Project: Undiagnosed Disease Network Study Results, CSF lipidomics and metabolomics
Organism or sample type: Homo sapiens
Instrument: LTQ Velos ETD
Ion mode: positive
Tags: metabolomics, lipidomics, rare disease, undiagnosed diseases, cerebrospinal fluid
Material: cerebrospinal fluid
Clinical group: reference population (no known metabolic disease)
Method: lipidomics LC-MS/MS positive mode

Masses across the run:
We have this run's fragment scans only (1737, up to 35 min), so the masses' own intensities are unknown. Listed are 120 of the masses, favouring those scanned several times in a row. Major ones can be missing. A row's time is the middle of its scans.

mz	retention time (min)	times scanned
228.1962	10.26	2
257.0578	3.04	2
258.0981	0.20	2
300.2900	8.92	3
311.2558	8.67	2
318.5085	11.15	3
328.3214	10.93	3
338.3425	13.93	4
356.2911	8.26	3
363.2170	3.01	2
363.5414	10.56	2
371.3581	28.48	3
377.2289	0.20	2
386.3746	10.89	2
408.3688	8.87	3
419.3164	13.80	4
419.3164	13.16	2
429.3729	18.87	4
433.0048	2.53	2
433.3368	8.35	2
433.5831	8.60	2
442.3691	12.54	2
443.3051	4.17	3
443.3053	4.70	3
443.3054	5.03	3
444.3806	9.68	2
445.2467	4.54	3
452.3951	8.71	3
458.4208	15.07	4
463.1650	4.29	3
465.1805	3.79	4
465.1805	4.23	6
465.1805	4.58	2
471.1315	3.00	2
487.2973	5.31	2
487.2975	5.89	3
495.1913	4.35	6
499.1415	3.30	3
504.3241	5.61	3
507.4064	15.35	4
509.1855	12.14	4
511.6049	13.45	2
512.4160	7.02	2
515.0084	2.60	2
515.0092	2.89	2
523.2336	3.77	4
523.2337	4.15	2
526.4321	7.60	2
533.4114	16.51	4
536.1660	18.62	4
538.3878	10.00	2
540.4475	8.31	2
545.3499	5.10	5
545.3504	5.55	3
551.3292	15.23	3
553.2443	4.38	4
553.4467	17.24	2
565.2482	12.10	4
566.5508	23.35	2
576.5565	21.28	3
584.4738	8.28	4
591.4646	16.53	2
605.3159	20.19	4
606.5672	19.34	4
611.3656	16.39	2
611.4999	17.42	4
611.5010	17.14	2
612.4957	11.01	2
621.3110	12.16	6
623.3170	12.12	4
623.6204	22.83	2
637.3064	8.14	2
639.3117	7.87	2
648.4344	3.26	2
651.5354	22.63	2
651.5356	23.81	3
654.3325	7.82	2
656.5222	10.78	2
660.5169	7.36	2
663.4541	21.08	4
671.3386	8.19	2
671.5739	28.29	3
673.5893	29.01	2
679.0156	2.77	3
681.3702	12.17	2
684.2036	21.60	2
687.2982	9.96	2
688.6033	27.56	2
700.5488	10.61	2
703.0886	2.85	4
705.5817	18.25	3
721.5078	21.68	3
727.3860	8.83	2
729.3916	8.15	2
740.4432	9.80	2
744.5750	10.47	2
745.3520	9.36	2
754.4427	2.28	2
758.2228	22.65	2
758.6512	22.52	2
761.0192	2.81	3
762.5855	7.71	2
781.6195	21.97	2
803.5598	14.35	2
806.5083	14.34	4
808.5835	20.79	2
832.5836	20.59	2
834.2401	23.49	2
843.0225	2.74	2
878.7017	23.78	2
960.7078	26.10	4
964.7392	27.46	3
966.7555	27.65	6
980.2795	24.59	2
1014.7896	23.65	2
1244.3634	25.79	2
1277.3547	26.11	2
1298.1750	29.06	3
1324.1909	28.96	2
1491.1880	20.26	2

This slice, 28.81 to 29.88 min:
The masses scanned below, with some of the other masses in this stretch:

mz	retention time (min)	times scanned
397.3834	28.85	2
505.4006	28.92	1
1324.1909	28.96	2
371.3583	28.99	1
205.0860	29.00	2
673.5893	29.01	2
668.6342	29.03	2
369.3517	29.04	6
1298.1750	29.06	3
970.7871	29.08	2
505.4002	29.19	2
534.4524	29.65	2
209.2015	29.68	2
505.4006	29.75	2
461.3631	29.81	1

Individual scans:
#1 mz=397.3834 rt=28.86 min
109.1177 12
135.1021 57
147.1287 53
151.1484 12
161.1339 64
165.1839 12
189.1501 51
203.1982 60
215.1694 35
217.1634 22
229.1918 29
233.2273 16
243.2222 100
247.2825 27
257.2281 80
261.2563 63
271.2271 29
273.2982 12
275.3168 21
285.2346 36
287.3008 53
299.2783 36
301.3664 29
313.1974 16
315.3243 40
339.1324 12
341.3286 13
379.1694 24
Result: Tentative composition C29H49+. Much of the strong signal is not assigned to this ion.

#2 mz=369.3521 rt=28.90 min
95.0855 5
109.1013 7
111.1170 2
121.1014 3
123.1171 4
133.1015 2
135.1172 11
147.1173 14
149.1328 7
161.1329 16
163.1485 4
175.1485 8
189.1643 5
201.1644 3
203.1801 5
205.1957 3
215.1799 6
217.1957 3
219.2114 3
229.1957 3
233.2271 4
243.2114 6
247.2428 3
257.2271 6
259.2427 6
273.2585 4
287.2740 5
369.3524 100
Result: Ion formula C27H45+; adduct and structure open. Estimated probability 1.00. Likely class: Steroids and steroid derivatives.
Peaks:
  95.0855 C7H11+
  109.1013 C8H13+
  111.1170 C8H15+
  121.1014 C9H13+
  123.1171 C9H15+
  133.1015 C10H13+
  135.1172 C10H15+
  147.1173 C11H15+
  149.1328 C11H17+
  161.1329 C12H17+
  163.1485 C12H19+
  175.1485 C13H19+
  189.1643 C14H21+
  201.1644 C15H21+
  203.1801 C15H23+
  205.1957 C15H25+
  215.1799 C16H23+
  217.1957 C16H25+
  219.2114 C16H27+
  229.1957 C17H25+
  233.2271 C17H29+
  243.2114 C18H27+
  247.2428 C18H31+
  257.2271 C19H29+
  259.2427 C19H31+
  273.2585 C20H33+ (loss of C7H12)
  287.2740 C21H35+ (loss of C6H10)
  369.3524 C27H45+ (precursor)

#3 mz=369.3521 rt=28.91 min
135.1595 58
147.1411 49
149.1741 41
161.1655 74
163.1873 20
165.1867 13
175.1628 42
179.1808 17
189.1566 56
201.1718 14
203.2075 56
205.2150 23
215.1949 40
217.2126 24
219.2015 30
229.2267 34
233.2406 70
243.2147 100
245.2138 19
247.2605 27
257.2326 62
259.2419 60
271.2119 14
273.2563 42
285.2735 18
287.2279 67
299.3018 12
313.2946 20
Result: Tentative composition C27H45+. A better scan would help confirm this. Much of the strong signal is not assigned to this ion.

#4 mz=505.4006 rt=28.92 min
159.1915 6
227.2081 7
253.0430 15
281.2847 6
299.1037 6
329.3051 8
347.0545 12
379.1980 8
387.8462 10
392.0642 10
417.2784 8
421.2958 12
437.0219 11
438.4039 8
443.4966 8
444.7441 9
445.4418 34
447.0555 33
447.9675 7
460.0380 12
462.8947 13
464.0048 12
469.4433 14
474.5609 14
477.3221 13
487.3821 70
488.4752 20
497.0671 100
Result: Tentative composition C30H53N2O4+. A better scan would help confirm this. Much of the strong signal is not assigned to this ion.

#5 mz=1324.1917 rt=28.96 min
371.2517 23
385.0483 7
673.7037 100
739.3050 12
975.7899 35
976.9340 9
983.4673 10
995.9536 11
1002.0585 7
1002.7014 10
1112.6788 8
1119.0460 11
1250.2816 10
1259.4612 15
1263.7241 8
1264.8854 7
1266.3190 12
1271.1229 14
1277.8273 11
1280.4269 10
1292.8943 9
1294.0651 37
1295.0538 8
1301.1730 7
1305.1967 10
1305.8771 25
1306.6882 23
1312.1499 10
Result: Ion formula C90H156NaO4+; adduct and structure open. This ion alone may not settle the call.

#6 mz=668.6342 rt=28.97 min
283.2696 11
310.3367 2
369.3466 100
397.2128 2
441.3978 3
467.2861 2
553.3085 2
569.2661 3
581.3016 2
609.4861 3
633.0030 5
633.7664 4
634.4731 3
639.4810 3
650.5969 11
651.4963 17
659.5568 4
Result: Ion formula C45H82NO2+; adduct and structure open. Much of the strong signal is not assigned to this ion.

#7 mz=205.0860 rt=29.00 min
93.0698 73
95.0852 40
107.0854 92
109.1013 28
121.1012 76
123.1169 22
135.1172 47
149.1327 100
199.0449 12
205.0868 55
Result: Ion formula C12H13O3+; adduct and structure open.

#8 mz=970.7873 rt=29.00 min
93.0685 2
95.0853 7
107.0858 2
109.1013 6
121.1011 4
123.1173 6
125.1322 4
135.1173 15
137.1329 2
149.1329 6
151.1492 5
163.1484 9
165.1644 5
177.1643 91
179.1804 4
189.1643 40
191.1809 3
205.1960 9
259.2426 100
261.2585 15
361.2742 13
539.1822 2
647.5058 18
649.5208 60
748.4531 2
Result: Lipid: TG 60:11 (C63H100O6, [M+NH4]+).
Peaks:
  95.0853 C7H11+
  109.1013 C8H13+
  123.1173 C9H15+
  135.1173 C10H15+
  149.1329 C11H17+
  151.1492 C11H19+
  163.1484 C12H19+
  165.1644 C12H21+
  177.1643 C13H21+
  179.1804 C13H23+
  189.1643 C14H21+
  205.1960 C15H25+
  259.2426 C19H31+
  261.2585 C19H33+
  361.2742 C23H37O3+
  647.5058 C43H67O4+
  649.5208 C43H69O4+

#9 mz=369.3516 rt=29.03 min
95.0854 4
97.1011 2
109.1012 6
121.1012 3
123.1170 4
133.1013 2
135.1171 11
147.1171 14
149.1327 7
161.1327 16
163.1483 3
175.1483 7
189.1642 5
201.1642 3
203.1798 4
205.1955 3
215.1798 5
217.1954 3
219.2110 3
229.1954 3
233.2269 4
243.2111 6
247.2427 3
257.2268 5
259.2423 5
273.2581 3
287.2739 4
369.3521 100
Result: Ion formula C27H45+; adduct and structure open. Estimated probability 1.00. Likely class: Steroids and steroid derivatives. May be an in-source fragment.
Peaks:
  95.0854 C7H11+
  97.1011 C7H13+
  109.1012 C8H13+
  121.1012 C9H13+
  123.1170 C9H15+
  133.1013 C10H13+
  135.1171 C10H15+
  147.1171 C11H15+
  149.1327 C11H17+
  161.1327 C12H17+
  163.1483 C12H19+
  175.1483 C13H19+
  189.1642 C14H21+
  201.1642 C15H21+
  203.1798 C15H23+
  205.1955 C15H25+
  215.1798 C16H23+
  217.1954 C16H25+
  219.2110 C16H27+
  229.1954 C17H25+
  233.2269 C17H29+
  243.2111 C18H27+
  247.2427 C18H31+
  257.2268 C19H29+
  259.2423 C19H31+
  273.2581 C20H33+ (loss of C7H12)
  287.2739 C21H35+ (loss of C6H10)
  369.3521 C27H45+ (precursor)

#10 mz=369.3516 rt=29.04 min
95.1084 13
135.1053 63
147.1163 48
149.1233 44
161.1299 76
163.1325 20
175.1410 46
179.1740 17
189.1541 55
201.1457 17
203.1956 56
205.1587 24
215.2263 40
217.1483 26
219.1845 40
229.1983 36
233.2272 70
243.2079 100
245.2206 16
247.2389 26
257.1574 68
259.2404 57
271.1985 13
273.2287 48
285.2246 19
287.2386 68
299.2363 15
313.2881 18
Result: Tentative composition C27H45+. A better scan would help confirm this. Much of the strong signal is not assigned to this ion.

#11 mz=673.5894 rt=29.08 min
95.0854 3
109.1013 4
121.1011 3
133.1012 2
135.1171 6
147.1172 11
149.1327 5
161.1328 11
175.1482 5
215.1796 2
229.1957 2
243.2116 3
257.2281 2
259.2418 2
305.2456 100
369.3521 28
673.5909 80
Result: C45H78NaO2+; most likely C45H78O2 as [M+Na]+. No structure assigned. Estimated probability 0.97. Likely class: Steroids and steroid derivatives.
Peaks:
  109.1013 C8H13+
  135.1171 C10H15+
  147.1172 C11H15+
  149.1327 C11H17+
  161.1328 C12H17+
  175.1482 C13H19+
  305.2456 C18H34NaO2+
  369.3521 C27H45+
  673.5909 C45H78NaO2+ (precursor)

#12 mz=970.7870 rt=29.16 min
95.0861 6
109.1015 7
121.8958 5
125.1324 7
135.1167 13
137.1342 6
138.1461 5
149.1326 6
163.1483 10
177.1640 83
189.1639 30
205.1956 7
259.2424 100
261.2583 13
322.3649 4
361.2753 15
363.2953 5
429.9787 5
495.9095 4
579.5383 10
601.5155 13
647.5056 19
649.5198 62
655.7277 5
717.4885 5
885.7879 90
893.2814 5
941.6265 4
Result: Level 3: TG 60:11 | C63H100O6 | [M+NH4]+. Only the total of carbons and double bonds is known.
Peaks:
  95.0861 C7H11+
  109.1015 C8H13+
  125.1324 C9H17+
  135.1167 C10H15+
  149.1326 C11H17+
  163.1483 C12H19+
  177.1640 C13H21+
  189.1639 C14H21+
  205.1956 C15H25+
  259.2424 C19H31+
  261.2583 C19H33+
  361.2753 C23H37O3+
  579.5383 C40H69NO+•
  647.5056 C43H67O4+
  649.5198 C43H69O4+

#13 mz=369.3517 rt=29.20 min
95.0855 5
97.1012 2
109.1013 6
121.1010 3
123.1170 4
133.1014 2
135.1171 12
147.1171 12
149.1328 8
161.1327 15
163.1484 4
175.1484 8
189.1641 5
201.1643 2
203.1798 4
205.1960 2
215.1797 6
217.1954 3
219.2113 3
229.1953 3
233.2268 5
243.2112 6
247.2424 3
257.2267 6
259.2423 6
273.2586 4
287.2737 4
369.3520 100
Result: Ion formula C27H45+; adduct and structure open. Estimated probability 1.00. Likely class: Steroids and steroid derivatives.
Peaks:
  95.0855 C7H11+
  97.1012 C7H13+
  109.1013 C8H13+
  121.1010 C9H13+
  123.1170 C9H15+
  133.1014 C10H13+
  135.1171 C10H15+
  147.1171 C11H15+
  149.1328 C11H17+
  161.1327 C12H17+
  163.1484 C12H19+
  175.1484 C13H19+
  189.1641 C14H21+
  201.1643 C15H21+
  203.1798 C15H23+
  205.1960 C15H25+
  215.1797 C16H23+
  217.1954 C16H25+
  219.2113 C16H27+
  229.1953 C17H25+
  233.2268 C17H29+
  243.2112 C18H27+
  247.2424 C18H31+
  257.2267 C19H29+
  259.2423 C19H31+
  273.2586 C20H33+ (loss of C7H12)
  287.2737 C21H35+ (loss of C6H10)
  369.3520 C27H45+ (precursor)

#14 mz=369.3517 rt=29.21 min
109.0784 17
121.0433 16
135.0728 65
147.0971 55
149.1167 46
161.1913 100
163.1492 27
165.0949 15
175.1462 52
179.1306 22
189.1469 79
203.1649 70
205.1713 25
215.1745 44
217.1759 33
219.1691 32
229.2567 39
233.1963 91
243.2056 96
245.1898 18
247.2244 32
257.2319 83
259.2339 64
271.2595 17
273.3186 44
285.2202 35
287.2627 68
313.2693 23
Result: Tentative composition C27H45+. A better scan would help confirm this. Much of the strong signal is not assigned to this ion.

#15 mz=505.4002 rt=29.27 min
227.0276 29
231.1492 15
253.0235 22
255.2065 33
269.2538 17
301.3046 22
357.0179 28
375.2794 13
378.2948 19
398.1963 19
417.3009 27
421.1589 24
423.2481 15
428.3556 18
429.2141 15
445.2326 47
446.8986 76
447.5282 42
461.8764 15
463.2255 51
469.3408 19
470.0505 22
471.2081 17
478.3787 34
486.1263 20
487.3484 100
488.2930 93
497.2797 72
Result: Tentative composition C30H53N2O4+. A better scan would help confirm this.

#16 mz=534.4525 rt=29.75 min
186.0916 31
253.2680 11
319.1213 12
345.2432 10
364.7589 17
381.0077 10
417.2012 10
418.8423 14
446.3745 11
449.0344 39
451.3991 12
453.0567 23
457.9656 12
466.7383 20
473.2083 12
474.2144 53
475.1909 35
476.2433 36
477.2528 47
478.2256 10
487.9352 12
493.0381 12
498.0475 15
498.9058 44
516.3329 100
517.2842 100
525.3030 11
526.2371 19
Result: Tentative composition C33H60NO4+. A better scan would help confirm this.

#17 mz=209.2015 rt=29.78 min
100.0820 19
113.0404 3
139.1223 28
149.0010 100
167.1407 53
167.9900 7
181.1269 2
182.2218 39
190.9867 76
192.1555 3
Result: Ion formula C13H25N2+; adduct and structure open. A better scan would help confirm this. Much of the strong signal is not assigned to this ion.

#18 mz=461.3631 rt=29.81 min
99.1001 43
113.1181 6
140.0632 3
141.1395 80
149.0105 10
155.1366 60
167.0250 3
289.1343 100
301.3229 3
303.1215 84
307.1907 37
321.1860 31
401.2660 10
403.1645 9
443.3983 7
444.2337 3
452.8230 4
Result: Tentative composition C29H49O4+. This ion alone may not settle the call. Much of the strong signal is not assigned to this ion.

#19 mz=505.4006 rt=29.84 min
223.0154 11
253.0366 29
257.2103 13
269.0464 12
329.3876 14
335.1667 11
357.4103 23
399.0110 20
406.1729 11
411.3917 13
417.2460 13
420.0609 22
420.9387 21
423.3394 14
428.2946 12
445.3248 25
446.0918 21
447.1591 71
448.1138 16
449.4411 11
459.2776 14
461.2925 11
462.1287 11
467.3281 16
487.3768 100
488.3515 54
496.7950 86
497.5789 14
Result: Tentative composition C30H53N2O4+. A better scan would help confirm this.

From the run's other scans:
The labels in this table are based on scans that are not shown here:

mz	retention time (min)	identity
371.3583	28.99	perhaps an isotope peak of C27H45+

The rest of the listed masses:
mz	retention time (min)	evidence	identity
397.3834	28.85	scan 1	tentatively C29H49+ (the spectrum may be mixed)
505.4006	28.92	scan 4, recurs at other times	tentatively C30H53N2O4+ (the spectrum may be mixed) (perhaps background, or a peak's tail)
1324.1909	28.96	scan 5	probably C90H156NaO4+
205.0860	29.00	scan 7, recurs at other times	probably C12H13O3+ (perhaps background, or a peak's tail)
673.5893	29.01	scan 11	probably C45H78O2 [M+Na]+
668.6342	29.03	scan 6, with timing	probably [M+NH4]+ of the molecule that gives 673.5893 (C45H78O2)
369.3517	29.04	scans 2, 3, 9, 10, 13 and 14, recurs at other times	C27H45+ (perhaps background, or a peak's tail)
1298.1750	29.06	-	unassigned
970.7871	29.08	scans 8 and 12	TG 60:11, C63H100O6 [M+NH4]+
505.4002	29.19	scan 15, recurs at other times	tentatively C30H53N2O4+ (perhaps background, or a peak's tail)
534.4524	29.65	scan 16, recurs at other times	tentatively C33H60NO4+ (perhaps background, or a peak's tail)
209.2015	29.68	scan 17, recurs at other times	probably C13H25N2+ (the spectrum may be mixed) (perhaps background, or a peak's tail)
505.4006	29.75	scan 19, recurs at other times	tentatively C30H53N2O4+ (perhaps background, or a peak's tail)
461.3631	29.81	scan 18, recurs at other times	tentatively C29H49O4+ (the spectrum may be mixed) (perhaps background, or a peak's tail)

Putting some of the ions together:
- At 29.01 min, 2 masses probably come from one molecule, C45H78O2: 673.5893 [M+Na]+ and 668.6342 [M+NH4]+.